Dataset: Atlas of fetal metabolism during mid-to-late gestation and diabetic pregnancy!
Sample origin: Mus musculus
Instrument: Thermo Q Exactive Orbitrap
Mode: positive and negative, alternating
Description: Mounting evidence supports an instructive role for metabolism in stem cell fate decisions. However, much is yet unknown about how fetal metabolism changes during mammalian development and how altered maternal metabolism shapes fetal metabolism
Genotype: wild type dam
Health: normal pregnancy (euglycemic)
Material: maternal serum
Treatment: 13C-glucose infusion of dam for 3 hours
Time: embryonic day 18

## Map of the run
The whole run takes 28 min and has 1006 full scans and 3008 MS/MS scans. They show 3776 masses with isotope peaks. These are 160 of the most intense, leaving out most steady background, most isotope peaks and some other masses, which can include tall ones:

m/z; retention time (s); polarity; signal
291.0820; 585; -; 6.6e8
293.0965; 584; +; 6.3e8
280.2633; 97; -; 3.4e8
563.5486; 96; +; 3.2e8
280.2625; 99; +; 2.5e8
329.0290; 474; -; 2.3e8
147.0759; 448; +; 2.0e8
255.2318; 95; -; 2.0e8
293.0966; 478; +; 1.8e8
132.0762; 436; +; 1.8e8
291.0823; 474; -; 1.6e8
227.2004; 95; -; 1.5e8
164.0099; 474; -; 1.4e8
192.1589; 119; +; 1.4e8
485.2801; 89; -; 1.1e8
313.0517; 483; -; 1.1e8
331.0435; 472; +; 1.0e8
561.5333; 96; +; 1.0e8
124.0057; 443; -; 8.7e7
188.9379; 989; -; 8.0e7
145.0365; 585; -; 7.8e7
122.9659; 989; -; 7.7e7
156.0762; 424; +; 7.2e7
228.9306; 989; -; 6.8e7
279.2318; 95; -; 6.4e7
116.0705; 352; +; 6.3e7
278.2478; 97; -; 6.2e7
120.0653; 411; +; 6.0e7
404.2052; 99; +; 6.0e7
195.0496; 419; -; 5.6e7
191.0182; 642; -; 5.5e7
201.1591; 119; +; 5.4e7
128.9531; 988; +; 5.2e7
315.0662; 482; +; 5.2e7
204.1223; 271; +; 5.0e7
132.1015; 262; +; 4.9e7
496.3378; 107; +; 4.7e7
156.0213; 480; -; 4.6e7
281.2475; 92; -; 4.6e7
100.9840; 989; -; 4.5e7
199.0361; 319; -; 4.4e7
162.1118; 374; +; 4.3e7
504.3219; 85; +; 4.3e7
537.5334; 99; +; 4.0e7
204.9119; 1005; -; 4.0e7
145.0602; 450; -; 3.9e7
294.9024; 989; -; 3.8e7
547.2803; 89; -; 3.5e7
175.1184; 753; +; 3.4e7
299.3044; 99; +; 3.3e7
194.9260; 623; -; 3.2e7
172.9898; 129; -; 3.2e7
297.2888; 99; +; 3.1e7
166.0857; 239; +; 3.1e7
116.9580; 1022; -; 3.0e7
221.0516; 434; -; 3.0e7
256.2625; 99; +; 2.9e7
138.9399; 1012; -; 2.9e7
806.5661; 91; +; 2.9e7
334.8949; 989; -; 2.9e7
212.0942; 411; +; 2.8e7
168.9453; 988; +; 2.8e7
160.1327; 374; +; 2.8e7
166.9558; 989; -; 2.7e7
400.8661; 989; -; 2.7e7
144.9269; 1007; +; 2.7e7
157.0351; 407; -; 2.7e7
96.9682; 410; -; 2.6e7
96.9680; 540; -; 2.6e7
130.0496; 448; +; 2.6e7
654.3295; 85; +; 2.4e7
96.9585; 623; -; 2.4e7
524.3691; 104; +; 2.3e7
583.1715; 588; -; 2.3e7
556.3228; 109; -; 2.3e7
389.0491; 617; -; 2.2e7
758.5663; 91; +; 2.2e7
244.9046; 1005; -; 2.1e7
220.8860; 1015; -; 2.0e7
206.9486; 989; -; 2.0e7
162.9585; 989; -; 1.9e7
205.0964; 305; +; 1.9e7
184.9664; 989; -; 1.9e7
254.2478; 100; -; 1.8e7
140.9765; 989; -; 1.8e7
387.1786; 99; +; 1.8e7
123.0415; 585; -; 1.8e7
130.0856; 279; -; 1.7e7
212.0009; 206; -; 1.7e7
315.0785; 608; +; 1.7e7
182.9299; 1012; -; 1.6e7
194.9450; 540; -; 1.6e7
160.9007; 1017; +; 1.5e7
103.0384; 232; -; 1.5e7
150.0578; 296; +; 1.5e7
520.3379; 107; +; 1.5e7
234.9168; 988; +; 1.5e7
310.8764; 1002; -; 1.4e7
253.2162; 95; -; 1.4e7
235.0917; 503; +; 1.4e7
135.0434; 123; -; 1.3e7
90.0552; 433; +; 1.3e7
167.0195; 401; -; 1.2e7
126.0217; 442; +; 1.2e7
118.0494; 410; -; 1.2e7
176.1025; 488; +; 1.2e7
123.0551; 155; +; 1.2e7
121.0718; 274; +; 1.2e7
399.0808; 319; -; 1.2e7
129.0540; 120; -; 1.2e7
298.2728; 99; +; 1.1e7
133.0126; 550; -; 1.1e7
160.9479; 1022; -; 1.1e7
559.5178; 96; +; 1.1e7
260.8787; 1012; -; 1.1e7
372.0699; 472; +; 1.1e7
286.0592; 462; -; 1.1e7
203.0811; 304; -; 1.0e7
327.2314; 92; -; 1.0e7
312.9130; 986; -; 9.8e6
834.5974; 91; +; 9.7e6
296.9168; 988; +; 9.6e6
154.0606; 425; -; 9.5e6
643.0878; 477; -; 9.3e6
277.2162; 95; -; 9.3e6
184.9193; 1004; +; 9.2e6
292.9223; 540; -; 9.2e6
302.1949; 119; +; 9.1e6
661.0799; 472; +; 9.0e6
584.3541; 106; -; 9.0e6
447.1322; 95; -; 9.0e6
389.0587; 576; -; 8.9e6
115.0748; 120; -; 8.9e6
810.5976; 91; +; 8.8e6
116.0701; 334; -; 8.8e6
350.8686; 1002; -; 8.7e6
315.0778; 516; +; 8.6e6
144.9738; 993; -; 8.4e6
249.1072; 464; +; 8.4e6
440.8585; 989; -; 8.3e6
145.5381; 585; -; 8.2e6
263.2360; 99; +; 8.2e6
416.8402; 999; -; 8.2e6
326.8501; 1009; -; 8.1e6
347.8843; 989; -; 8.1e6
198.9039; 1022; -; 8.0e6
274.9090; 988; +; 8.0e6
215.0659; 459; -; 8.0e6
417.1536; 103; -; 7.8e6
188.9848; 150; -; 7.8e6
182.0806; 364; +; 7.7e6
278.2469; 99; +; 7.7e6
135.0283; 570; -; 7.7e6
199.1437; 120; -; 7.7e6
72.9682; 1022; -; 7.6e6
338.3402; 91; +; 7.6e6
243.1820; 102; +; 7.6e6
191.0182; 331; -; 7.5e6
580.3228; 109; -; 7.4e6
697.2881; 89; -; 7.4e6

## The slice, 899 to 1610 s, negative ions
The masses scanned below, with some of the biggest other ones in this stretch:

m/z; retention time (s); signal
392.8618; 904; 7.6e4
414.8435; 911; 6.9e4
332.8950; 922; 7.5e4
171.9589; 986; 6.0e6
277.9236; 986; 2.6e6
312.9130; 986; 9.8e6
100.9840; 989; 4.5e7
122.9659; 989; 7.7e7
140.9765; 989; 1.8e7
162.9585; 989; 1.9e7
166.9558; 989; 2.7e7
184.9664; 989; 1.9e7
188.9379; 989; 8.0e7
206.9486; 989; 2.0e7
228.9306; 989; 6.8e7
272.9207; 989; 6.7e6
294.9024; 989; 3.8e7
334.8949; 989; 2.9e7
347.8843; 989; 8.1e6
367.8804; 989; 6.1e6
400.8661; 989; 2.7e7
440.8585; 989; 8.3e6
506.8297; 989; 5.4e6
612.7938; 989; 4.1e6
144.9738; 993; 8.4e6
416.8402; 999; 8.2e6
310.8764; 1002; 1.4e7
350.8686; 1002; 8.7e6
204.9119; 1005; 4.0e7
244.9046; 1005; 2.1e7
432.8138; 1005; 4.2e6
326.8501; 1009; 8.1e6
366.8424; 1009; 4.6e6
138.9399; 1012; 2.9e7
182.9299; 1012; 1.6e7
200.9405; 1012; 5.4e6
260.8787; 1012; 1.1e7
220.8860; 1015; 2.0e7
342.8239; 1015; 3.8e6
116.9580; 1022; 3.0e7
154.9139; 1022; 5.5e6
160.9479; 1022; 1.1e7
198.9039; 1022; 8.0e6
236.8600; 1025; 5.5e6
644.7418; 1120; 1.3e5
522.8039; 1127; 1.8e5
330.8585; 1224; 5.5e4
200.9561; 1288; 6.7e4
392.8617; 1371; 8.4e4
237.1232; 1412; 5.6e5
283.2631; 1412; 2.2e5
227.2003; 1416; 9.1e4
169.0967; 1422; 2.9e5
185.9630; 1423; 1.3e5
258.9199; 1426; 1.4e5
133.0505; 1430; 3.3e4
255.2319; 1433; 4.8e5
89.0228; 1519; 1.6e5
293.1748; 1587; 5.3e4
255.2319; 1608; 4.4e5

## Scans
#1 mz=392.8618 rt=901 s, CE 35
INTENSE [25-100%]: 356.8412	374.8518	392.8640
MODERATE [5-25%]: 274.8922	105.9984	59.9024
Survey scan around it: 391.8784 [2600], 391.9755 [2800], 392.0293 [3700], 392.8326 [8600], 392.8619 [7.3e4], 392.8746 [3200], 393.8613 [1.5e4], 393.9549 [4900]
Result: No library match. No confident formula. Precursor loses H2O to 374.8518, 2 H2O to 356.8412.

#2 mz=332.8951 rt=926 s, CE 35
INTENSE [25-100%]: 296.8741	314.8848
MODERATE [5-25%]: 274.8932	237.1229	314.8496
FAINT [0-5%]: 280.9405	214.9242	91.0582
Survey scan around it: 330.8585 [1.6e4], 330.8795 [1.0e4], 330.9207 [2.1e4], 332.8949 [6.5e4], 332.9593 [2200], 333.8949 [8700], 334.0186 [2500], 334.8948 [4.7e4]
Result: Likely inorganic or metal-containing ion. (p = 0.80)

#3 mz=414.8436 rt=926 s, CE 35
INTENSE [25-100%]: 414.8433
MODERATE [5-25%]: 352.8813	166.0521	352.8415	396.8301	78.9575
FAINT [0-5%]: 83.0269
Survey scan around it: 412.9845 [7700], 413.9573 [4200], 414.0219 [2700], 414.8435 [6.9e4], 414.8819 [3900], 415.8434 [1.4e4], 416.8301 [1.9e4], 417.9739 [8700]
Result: Likely inorganic or metal-containing ion. (p = 0.65)

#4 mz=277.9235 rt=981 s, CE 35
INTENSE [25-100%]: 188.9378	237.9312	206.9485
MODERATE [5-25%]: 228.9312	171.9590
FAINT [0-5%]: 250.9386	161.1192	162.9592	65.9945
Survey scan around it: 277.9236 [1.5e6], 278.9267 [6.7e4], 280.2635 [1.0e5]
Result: Likely inorganic or metal-containing ion. (p = 0.80)

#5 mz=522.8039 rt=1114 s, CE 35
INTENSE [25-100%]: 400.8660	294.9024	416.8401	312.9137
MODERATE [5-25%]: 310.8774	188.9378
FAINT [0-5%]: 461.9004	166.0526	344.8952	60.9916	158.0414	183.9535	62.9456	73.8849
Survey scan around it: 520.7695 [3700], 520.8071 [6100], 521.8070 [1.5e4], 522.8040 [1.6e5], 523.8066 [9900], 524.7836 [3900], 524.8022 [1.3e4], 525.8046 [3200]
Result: Likely inorganic or metal-containing ion. (p = 0.80)

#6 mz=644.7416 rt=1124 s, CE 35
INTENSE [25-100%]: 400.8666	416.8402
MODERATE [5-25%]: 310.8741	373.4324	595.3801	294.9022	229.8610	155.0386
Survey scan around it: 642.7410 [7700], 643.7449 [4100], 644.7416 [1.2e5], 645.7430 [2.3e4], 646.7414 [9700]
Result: Likely inorganic or metal-containing ion. (p = 0.65)

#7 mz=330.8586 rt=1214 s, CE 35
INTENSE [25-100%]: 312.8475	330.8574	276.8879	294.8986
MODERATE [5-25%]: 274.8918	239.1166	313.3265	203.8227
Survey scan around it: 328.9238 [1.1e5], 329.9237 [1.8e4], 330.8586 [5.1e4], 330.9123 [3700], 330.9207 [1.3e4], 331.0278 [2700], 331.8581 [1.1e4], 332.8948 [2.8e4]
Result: Likely inorganic or metal-containing ion. (p = 0.80)

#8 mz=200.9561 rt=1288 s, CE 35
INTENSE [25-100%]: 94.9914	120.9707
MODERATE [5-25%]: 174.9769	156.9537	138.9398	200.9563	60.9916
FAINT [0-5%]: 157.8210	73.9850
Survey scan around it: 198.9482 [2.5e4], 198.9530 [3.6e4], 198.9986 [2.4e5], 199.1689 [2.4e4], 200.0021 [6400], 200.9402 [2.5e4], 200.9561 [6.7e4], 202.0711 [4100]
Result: Likely inorganic or metal-containing ion. (p = 0.80)

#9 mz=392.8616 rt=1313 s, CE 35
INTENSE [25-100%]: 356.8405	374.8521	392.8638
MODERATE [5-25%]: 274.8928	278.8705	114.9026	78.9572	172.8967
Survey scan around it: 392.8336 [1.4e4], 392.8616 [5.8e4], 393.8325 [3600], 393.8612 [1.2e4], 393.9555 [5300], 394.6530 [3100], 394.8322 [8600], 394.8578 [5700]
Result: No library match. No confident formula. Precursor loses H2O to 374.8521, 2 H2O to 356.8405.

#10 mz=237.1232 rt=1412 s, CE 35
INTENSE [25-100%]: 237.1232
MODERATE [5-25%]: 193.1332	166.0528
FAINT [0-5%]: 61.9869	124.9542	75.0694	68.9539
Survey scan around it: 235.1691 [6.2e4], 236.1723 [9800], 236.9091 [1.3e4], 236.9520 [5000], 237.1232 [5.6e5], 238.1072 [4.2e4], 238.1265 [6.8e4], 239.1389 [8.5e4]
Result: Best ion formula, uncertain: C12H17N2O3-. A better scan would help confirm this.

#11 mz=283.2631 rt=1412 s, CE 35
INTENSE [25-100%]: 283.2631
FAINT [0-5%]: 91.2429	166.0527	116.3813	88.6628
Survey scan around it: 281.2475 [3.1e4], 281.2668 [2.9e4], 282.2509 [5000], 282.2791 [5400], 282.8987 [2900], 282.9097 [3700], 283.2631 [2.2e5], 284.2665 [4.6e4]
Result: The ion is C18H35O2-. A better scan would help confirm this.

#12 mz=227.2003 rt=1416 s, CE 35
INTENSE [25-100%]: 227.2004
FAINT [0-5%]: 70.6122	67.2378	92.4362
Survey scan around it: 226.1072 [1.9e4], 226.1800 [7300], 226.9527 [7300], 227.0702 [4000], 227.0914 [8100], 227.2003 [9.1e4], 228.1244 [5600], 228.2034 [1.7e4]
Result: Best ion formula, uncertain: C14H27O2-. A better scan would help confirm this.

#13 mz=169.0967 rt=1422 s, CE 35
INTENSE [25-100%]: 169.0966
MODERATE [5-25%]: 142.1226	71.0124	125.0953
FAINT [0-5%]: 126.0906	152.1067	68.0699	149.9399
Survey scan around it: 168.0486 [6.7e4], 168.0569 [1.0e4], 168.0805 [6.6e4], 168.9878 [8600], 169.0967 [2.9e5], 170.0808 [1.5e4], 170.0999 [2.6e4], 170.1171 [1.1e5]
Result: The ion is C8H13N2O2-. A better scan would help confirm this.

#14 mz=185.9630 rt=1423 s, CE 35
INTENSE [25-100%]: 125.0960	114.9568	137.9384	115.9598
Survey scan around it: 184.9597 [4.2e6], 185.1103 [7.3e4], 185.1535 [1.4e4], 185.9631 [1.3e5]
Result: Likely inorganic or metal-containing ion. (p = 0.80)

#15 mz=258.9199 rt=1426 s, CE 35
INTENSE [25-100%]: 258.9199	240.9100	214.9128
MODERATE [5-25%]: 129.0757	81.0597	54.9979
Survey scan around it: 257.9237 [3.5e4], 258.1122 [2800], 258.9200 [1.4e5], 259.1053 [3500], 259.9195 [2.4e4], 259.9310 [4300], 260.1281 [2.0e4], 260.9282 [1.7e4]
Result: Likely inorganic or metal-containing ion. (p = 0.65)

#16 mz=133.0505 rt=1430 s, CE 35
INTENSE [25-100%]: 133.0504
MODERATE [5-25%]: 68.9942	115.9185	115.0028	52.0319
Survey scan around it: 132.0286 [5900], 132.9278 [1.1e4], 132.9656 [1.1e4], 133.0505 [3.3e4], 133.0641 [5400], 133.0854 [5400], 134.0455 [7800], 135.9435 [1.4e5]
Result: Best ion formula, uncertain: C5H9O4-. The spectrum may be mixed.

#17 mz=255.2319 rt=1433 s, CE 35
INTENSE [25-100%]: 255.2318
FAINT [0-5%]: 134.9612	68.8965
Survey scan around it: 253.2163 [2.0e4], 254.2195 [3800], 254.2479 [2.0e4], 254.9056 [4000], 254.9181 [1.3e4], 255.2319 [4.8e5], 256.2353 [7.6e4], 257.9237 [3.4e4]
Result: Best ion formula, uncertain: C16H31O2-. A better scan would help confirm this.

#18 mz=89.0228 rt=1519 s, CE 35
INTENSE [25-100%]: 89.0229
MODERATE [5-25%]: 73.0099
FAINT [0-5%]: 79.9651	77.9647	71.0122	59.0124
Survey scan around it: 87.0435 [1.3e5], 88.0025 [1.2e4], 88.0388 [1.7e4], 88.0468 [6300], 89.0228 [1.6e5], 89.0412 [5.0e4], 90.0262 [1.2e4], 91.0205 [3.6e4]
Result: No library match. No confident formula. Precursor loses H2O to 71.0122, CH2O to 59.0124.

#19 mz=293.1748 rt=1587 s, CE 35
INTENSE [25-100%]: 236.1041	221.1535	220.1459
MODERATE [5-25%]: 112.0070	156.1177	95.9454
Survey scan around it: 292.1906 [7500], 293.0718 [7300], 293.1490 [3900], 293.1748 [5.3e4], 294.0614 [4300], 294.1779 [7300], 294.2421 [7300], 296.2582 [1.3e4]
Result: C17H25O4-; most likely C17H26O4 as [M-H]-. No structure assigned. (p = 0.97).
Fragment ions:
236.1041 = C13H16O4-•
221.1535 = C14H21O2- (C3H4O2 lost)
220.1459 = C14H20O2-•
Candidates for C17H26O4 [M-H]-, with the chance of each:
CC(C)(C)C1=CC(O)(CCC(=O)O)C=C(C(C)(C)C)C1=O (0.18)
CCOC(=O)C1=CC(O)(C(C)(C)C)C(=O)C(C(C)(C)C)=C1 (0.04)
(3,5-ditert-butyl-4-hydroxyphenyl) 3-hydroxypropanoate, CC(C)(C)c1cc(OC(=O)CCO)cc(C(C)(C)C)c1O (0.04)
other (0.74)

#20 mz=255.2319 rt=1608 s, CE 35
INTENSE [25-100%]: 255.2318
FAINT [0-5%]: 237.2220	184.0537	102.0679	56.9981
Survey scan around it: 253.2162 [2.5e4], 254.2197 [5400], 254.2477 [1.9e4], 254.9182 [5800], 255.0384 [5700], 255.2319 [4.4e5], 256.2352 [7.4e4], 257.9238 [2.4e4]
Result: The ion is C16H31O2-. (p = 0.97).
Fragment ions:
255.2318 = precursor
237.2220 = C16H29O- (H2O lost)
56.9981 = C2HO2-

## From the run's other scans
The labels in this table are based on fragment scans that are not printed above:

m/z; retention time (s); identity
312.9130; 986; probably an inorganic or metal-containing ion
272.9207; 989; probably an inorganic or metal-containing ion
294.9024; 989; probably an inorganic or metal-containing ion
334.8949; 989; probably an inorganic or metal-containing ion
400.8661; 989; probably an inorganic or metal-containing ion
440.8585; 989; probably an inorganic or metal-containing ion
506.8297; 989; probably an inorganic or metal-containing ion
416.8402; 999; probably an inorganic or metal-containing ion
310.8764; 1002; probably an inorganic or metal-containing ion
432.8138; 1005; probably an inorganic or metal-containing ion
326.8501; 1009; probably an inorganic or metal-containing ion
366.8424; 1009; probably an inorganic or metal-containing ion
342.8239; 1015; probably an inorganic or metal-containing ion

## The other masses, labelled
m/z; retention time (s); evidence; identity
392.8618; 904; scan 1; unlabelled
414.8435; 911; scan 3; probably an inorganic or metal-containing ion
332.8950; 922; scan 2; probably an inorganic or metal-containing ion
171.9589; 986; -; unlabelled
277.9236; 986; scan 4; probably an inorganic or metal-containing ion
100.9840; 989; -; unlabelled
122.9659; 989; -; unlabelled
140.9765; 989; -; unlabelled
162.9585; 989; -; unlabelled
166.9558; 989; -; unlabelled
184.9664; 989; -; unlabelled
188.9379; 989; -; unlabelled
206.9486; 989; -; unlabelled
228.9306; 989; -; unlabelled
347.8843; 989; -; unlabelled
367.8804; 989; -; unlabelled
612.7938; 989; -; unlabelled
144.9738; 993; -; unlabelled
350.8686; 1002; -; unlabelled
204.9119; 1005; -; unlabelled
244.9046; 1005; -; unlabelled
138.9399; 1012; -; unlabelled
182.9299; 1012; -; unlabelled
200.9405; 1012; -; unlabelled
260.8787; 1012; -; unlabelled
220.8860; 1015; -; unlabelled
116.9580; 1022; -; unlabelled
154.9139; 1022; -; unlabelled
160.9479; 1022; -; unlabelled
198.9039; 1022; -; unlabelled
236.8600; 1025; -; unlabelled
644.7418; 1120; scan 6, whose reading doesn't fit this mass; unlabelled
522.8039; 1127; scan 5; probably an inorganic or metal-containing ion
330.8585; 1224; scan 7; probably an inorganic or metal-containing ion
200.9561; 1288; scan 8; probably an inorganic or metal-containing ion
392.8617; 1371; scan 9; unlabelled
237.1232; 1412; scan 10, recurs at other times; tentatively C12H17N2O3- (perhaps background, or a peak's tail)
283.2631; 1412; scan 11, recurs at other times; probably C18H35O2- (perhaps background, or a peak's tail)
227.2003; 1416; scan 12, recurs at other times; tentatively C14H27O2- (perhaps background, or a peak's tail)
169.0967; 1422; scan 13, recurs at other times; probably C8H13N2O2- (perhaps background, or a peak's tail)
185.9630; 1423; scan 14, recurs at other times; probably an inorganic or metal-containing ion (perhaps background, or a peak's tail)
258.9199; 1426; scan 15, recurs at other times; probably an inorganic or metal-containing ion (perhaps background, or a peak's tail)
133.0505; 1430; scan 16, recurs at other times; tentatively C5H9O4- (the spectrum may be mixed) (perhaps background, or a peak's tail)
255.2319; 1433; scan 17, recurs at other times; tentatively C16H31O2- (perhaps background, or a peak's tail)
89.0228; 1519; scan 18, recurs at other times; unlabelled (perhaps background, or a peak's tail)
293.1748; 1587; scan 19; probably C17H26O4 [M-H]-
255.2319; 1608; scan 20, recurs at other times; C16H31O2- (perhaps background, or a peak's tail)